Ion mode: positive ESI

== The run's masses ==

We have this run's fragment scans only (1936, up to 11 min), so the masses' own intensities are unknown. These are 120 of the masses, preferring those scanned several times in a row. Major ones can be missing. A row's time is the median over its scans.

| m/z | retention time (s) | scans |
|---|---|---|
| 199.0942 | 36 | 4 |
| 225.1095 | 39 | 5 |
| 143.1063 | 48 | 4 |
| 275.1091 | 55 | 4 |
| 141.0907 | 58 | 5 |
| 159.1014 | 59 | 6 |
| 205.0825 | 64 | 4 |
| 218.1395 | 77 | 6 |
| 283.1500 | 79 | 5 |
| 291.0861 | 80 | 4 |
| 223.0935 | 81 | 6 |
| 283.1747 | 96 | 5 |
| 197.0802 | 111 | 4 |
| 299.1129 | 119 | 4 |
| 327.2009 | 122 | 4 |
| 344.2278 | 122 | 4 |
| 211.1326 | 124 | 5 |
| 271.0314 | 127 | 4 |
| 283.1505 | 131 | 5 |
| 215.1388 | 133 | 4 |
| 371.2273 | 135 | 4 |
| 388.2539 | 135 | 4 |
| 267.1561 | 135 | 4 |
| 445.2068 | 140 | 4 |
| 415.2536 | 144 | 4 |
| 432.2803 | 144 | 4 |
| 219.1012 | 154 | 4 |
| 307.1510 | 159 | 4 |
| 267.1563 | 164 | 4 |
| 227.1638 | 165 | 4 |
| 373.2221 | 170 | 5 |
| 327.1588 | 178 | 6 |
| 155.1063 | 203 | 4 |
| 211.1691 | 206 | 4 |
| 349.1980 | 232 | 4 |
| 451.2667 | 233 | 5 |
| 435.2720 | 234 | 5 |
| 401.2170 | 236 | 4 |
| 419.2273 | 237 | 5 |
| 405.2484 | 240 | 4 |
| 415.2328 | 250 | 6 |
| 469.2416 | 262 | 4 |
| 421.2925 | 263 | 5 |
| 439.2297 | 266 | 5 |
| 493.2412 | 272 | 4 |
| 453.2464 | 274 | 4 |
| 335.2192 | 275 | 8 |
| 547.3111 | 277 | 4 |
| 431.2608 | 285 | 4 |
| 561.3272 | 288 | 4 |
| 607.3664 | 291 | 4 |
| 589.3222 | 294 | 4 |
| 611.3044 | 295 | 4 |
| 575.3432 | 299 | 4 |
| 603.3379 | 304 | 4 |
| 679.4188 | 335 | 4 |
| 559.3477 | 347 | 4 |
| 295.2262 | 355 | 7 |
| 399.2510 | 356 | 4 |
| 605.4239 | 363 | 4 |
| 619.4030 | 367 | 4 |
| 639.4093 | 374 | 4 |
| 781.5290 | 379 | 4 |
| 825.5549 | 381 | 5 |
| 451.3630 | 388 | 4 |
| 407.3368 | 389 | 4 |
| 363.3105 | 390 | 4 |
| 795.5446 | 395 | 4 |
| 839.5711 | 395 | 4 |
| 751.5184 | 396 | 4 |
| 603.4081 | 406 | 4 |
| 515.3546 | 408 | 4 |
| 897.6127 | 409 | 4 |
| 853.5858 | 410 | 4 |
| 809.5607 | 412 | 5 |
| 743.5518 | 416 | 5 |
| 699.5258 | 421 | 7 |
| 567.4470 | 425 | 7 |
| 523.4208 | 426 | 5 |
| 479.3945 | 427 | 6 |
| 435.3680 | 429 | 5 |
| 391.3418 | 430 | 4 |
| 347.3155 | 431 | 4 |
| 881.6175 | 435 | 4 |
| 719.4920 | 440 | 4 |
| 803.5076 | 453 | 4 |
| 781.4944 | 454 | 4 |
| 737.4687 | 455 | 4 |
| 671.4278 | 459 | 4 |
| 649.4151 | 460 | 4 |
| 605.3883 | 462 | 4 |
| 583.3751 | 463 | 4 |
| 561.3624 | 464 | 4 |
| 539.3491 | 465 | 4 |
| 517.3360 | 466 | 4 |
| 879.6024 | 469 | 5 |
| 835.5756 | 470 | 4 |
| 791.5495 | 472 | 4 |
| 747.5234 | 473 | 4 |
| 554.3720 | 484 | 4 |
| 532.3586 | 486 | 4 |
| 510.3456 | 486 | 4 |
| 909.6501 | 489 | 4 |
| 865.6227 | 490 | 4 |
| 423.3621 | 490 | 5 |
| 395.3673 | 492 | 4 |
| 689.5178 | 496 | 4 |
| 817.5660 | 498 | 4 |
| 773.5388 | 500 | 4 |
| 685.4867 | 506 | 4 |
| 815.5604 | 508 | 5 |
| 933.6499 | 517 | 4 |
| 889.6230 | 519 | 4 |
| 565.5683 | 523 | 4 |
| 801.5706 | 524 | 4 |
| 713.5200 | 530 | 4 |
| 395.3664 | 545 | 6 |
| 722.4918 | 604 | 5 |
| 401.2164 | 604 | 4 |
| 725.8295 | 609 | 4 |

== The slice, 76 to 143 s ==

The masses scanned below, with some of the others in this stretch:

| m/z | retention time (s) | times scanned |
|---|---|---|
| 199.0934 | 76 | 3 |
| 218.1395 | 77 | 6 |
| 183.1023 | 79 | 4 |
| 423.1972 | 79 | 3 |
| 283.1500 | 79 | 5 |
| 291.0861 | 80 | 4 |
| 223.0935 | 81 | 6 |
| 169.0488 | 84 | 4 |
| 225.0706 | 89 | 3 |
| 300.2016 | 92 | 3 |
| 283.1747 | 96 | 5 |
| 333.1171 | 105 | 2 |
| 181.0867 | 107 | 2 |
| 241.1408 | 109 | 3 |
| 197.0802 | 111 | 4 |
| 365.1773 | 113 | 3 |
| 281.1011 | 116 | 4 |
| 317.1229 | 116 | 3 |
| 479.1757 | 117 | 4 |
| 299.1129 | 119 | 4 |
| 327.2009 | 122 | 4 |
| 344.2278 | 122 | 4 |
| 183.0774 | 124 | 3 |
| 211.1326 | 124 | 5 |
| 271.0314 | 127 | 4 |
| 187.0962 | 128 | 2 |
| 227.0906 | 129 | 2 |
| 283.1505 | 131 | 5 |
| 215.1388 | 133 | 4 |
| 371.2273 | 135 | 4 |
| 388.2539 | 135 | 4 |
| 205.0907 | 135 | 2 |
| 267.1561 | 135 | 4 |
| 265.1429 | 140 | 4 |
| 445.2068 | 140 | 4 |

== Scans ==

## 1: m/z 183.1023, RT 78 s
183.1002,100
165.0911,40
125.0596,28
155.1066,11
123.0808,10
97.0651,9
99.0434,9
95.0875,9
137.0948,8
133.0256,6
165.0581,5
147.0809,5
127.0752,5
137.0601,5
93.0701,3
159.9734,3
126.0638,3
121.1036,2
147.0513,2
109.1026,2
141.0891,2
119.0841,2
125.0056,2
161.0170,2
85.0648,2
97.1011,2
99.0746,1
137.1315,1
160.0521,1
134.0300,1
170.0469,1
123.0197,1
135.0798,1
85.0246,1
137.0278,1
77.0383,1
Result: Assigned ions: 165.0911 C10H13O2+, 125.0596 C7H9O2+. Ion C10H15O3+, likely [M+H]+ of C10H14O3; structure open. (p = 0.94)

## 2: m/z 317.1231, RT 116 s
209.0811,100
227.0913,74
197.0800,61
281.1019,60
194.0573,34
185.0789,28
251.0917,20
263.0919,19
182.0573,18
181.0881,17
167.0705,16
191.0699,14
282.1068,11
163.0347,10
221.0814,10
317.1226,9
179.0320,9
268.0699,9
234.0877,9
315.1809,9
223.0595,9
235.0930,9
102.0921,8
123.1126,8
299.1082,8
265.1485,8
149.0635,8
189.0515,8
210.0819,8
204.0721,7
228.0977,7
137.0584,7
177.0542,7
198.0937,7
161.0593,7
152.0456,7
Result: Fragments: 227.0913 C11H15O5+, 209.0811 C11H13O4+, 197.0800 C10H13O4+. The ion is C14H21O8+. May be an in-source fragment. (p = 1.00)

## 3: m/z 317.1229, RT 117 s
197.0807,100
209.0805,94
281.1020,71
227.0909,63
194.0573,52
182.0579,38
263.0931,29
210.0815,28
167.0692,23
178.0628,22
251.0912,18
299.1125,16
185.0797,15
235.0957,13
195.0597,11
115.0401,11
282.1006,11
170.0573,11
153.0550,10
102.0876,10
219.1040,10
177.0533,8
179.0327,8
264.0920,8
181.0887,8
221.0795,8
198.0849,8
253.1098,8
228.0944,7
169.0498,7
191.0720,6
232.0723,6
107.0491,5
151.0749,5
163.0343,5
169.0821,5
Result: Peaks explained: 209.0805 C11H13O4+, 197.0807 C10H13O4+. The ion is C14H21O8+. May be an in-source fragment. (p = 1.00)

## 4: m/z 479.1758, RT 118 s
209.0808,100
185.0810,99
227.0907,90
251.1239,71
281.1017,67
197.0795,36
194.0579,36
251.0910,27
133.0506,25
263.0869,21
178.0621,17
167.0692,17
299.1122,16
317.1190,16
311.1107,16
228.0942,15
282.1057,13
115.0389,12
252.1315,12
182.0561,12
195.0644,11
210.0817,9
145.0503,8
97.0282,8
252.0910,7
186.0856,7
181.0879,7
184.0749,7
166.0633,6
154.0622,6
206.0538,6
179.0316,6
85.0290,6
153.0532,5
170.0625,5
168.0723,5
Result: Peaks explained: 281.1017 C14H17O6+, 227.0907 C11H15O5+, 209.0808 C11H13O4+, 185.0810 C9H13O4+. Level 3: C20H30O13 | [M+H]+ | Kelampayoside A or isomer | COc1c(OC)cc(OC2OC(COC3OCC(O)(CO)C3O)C(O)C(O)C2O)cc1OC Ambiguous: 2-[(3,4,5-trihydroxyoxan-2-yl)oxymethyl]-6-(3,4,5-trimethoxyphenoxy)oxane-3,4,5-triol (COc1cc(OC2OC(COC3OCC(O)C(O)C3O)C(O)C(O)C2O)cc(OC)c1OC) fits too. Belongs to Organic oxygen compounds / Organooxygen compounds.

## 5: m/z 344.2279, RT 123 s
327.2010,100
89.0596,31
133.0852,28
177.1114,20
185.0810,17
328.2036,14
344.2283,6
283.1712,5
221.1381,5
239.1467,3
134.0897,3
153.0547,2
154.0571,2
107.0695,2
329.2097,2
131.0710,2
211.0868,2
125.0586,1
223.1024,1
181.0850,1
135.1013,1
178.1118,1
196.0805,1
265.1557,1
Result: Fragment formulas: 327.2010 C14H31O8+, 89.0596 C4H9O2+. Best structure, with high confidence: heptaethylene glycol, OCCOCCOCCOCCOCCOCCOCCO (C14H30O8, [M+NH4]+). (p = 0.97). Class: Organooxygen compounds.
Chance of each structure for C14H30O8 [M+NH4]+:
  heptaethylene glycol, OCCOCCOCCOCCOCCOCCOCCO (97%)
  other (3%)

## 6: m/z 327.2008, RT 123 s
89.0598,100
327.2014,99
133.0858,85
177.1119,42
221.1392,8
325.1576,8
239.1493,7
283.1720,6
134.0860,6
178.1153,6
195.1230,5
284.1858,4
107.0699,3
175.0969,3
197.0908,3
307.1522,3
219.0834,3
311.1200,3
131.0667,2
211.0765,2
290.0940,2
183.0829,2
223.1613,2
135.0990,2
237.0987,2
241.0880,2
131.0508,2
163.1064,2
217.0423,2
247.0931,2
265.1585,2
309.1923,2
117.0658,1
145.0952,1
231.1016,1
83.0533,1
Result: Appears at about the same time as scan 5, and together they fit one molecule, C14H30O8, as [M+NH4]+ there and [M+H]+ here. Fragments: 239.1493 C10H23O6+, 195.1230 C8H19O5+, 177.1119 C8H17O4+, 133.0858 C6H13O3+, 89.0598 C4H9O2+. Best structure, with high confidence: heptaethylene glycol, OCCOCCOCCOCCOCCOCCOCCO (C14H30O8, [M+H]+). (p = 0.94). Class: Organooxygen compounds.
Chance of each structure for C14H30O8 [M+H]+:
  heptaethylene glycol, OCCOCCOCCOCCOCCOCCOCCO (94%)
  other (6%)

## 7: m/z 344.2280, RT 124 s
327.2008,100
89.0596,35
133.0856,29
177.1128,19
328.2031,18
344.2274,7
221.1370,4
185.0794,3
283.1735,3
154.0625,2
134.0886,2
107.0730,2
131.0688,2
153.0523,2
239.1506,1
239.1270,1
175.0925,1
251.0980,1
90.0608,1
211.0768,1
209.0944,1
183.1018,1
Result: Fragment formulas: 327.2008 C14H31O8+, 133.0856 C6H13O3+, 89.0596 C4H9O2+. Best structure, with high confidence: heptaethylene glycol, OCCOCCOCCOCCOCCOCCOCCO (C14H30O8, [M+NH4]+). (p = 0.97).
Chance of each structure for C14H30O8 [M+NH4]+:
  heptaethylene glycol, OCCOCCOCCOCCOCCOCCOCCO (97%)
  other (3%)

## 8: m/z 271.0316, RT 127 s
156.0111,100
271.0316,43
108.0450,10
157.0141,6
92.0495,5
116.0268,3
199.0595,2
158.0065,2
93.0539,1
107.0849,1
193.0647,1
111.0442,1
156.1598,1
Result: Fragment formulas: 156.0111 C6H6NO2S+, 116.0268 C3H6N3S+, 108.0450 C6H6NO+, 92.0495 C6H6N+. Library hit: sulfamethizole; C9H10N4O2S2; [M+H]+; Cc1nnc(NS(=O)(=O)c2ccc(N)cc2)s1.

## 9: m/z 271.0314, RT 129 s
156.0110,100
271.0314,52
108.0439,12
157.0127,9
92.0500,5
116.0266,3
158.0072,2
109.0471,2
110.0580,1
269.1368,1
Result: Fragments: 156.0110 C6H6NO2S+, 116.0266 C3H6N3S+, 108.0439 C6H6NO+, 92.0500 C6H6N+. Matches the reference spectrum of sulfamethizole. Formula C9H10N4O2S2, ion [M+H]+, structure c1cc(N)ccc1S(=O)(=O)Nc1nnc(C)s1. Regioisomers cannot be ruled out by MS2. (Benzenoids / Benzene and substituted derivatives)

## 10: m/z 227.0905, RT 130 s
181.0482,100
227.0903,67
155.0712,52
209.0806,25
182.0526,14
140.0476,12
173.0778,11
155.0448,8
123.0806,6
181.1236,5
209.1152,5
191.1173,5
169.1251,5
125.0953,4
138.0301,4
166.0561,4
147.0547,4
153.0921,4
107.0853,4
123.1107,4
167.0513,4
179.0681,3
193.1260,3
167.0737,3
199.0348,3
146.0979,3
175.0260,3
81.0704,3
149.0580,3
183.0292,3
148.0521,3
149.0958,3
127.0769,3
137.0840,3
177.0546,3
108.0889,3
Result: Fragments: 209.0806 C11H13O4+, 181.0482 C9H9O4+, 125.0953 C8H13O+, 123.0806 C8H11O+. Ion C11H15O5+, likely [M+H]+ of C11H14O5; structure open. (p = 0.94). Class: Organooxygen compounds.
Chance of each structure for C11H14O5 [M+H]+:
  COc1cc(C(=O)CCO)cc(OC)c1O (33%)
  3-hydroxy-1-(2-hydroxy-4,5-dimethoxyphenyl)propan-1-one, COc1cc(O)c(C(=O)CCO)cc1OC (15%)
  3-hydroxy-1-(3-hydroxy-4,5-dimethoxyphenyl)propan-1-one, COc1cc(C(=O)CCO)cc(O)c1OC (6%)
  3-hydroxy-1-(2-hydroxy-4,6-dimethoxyphenyl)propan-1-one, COc1cc(O)c(C(=O)CCO)c(OC)c1 (3%)
  other (43%)

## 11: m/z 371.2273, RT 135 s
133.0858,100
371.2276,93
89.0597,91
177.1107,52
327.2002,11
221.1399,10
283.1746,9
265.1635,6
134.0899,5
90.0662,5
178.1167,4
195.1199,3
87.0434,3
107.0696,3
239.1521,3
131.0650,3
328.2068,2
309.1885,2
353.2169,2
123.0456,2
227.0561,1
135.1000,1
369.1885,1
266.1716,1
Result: Assigned ions: 327.2002 C14H31O8+, 283.1746 C12H27O7+, 133.0858 C6H13O3+, 89.0597 C4H9O2+. Best structure, with high confidence: Octaethylene glycol, OCCOCCOCCOCCOCCOCCOCCOCCO (C16H34O9, [M+H]+). (p = 0.90). Class: Organooxygen compounds.
Chance of each structure for C16H34O9 [M+H]+:
  Octaethylene glycol, OCCOCCOCCOCCOCCOCCOCCOCCO (90%)
  other (10%)

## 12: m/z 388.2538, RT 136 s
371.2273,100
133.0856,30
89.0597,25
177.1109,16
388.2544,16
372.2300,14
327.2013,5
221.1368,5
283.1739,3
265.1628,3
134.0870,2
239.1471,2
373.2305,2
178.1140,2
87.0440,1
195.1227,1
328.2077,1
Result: Comes out with scan 11, and together they fit one molecule, C16H34O9, as [M+H]+ there and [M+NH4]+ here. Fragments: 371.2273 C16H35O9+, 133.0856 C6H13O3+. Best structure, with high confidence: Octaethylene glycol, OCCOCCOCCOCCOCCOCCOCCOCCO (C16H34O9, [M+NH4]+). (p = 0.91). Class: Organooxygen compounds.
Chance of each structure for C16H34O9 [M+NH4]+:
  Octaethylene glycol, OCCOCCOCCOCCOCCOCCOCCOCCO (91%)
  other (9%)

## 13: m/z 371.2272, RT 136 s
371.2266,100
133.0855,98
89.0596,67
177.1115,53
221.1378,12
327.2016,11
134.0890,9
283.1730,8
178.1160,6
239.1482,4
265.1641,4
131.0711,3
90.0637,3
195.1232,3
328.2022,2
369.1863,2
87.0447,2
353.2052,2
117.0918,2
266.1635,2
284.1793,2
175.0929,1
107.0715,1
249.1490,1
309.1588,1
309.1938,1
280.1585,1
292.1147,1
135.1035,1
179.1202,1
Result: Assigned ions: 221.1378 C10H21O5+, 177.1115 C8H17O4+, 133.0855 C6H13O3+, 89.0596 C4H9O2+. The ion is C16H35O9+. (p = 1.00) Class: Organooxygen compounds.

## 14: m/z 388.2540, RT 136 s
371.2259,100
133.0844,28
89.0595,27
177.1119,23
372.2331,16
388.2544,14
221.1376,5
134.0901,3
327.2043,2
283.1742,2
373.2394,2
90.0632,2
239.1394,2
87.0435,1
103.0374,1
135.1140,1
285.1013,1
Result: Appears at about the same time as scan 11, and the two masses fit one molecule, C16H34O9, as [M+H]+ there and [M+NH4]+ here. Peaks explained: 371.2259 C16H35O9+, 177.1119 C8H17O4+, 89.0595 C4H9O2+. Best structure, with high confidence: Octaethylene glycol, OCCOCCOCCOCCOCCOCCOCCOCCO (C16H34O9, [M+NH4]+). (p = 0.91). Class: Organooxygen compounds.
Chance of each structure for C16H34O9 [M+NH4]+:
  Octaethylene glycol, OCCOCCOCCOCCOCCOCCOCCOCCO (91%)
  other (9%)

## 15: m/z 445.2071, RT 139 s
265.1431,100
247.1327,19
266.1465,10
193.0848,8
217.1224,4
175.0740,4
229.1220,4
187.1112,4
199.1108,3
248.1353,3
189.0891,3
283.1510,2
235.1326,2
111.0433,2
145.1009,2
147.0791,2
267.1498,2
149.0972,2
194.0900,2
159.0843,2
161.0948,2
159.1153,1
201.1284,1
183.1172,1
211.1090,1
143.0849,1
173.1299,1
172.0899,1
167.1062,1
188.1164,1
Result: The precursor loses C6H12O6 (a hexose) to 265.1431. C21H32O10, [M+H]+, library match (level 2). SMILES CC(C=CC1(O)C2(C)COC1(C)CC(OC1OC(CO)C(O)C(O)C1O)C2)=CC(=O)O Stereochemistry is not determined.

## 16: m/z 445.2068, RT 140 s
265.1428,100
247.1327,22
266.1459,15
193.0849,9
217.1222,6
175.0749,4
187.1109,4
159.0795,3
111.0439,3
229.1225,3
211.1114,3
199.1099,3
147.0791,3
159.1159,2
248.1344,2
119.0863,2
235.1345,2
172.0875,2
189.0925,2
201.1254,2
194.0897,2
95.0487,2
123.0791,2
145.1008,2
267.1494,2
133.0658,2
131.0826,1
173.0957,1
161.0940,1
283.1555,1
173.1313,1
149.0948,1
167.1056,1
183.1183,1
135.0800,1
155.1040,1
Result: Losses: C6H12O6 (a hexose) to 265.1428. [M+H]+ of C21H32O10; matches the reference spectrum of CC(C=CC1(O)C2(C)COC1(C)CC(OC1OC(CO)C(O)C(O)C1O)C2)=CC(=O)O. No standard was run, so an isomer is possible.

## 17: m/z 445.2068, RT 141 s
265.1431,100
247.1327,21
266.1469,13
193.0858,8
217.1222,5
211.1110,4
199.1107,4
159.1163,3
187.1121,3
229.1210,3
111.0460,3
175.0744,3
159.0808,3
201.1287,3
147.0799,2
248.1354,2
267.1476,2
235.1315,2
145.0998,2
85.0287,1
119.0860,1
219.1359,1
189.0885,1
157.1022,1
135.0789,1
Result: Level 2: C21H32O10 | [M+H]+ | CC(C=CC1(O)C2(C)COC1(C)CC(OC1OC(CO)C(O)C(O)C1O)C2)=CC(=O)O Stereochemistry is not determined. Belongs to Prenol lipids.

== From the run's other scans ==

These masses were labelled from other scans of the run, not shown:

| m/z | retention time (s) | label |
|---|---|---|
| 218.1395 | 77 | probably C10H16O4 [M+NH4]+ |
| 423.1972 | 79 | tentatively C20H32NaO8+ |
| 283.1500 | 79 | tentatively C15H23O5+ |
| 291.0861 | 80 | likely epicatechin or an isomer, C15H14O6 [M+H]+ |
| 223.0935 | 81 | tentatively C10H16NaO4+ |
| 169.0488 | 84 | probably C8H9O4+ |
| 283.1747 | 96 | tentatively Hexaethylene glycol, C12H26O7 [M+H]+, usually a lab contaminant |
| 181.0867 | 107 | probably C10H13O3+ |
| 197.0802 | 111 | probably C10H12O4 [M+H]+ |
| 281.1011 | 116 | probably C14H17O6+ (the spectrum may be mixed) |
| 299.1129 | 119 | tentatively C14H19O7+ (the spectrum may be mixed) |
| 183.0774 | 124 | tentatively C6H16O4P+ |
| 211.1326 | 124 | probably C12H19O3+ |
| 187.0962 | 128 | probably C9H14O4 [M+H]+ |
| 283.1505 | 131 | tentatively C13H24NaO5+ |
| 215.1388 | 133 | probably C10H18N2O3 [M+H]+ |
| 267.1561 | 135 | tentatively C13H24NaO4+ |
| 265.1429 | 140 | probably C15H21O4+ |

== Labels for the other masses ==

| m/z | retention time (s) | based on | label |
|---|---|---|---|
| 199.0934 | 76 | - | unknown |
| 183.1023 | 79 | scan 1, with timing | probably [M+H-H2O]+ of the molecule that gives 218.1395 (C10H16O4) |
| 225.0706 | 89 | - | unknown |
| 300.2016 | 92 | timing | probably [M+NH4]+ of the molecule that gives 283.1747 (tentatively Hexaethylene glycol), usually a lab contaminant |
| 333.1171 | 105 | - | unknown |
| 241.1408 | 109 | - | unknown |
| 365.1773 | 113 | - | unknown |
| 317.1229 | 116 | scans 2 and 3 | C14H21O8+ |
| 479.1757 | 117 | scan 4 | tentatively Kelampayoside A or an isomer, C20H30O13 [M+H]+ |
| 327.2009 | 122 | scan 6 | heptaethylene glycol, C14H30O8 [M+H]+, usually a lab contaminant |
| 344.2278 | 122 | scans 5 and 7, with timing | probably [M+NH4]+ of the molecule that gives 327.2009 (heptaethylene glycol), usually a lab contaminant |
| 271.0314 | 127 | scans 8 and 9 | putatively sulfamethizole, C9H10N4O2S2 [M+H]+, often an added standard |
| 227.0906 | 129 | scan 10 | probably C11H14O5 [M+H]+ |
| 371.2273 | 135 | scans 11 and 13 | Octaethylene glycol, C16H34O9 [M+H]+, usually a lab contaminant |
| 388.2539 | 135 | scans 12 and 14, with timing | probably [M+NH4]+ of the molecule that gives 371.2273 (Octaethylene glycol), usually a lab contaminant |
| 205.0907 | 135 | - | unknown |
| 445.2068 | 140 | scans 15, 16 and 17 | putatively CC(C=CC1(O)C2(C)COC1(C)CC(OC1OC(CO)C(O)C(O)C1O)C2)=CC(=O)O or an isomer, C21H32O10 [M+H]+ |

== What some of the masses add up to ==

- At 77 s, 2 masses probably come from one molecule, C10H16O4: 218.1395 [M+NH4]+ and 183.1023 [M+H-H2O]+.
- At 96 s, 2 masses probably come from one molecule, tentatively Hexaethylene glycol (C12H26O7), usually a lab contaminant: 283.1747 [M+H]+ and 300.2016 [M+NH4]+.
- At 122 s, 2 masses probably come from one molecule, heptaethylene glycol (C14H30O8), usually a lab contaminant: 327.2009 [M+H]+ and 344.2278 [M+NH4]+.
- At 135 s, 2 masses probably come from one molecule, Octaethylene glycol (C16H34O9), usually a lab contaminant: 371.2273 [M+H]+ and 388.2539 [M+NH4]+.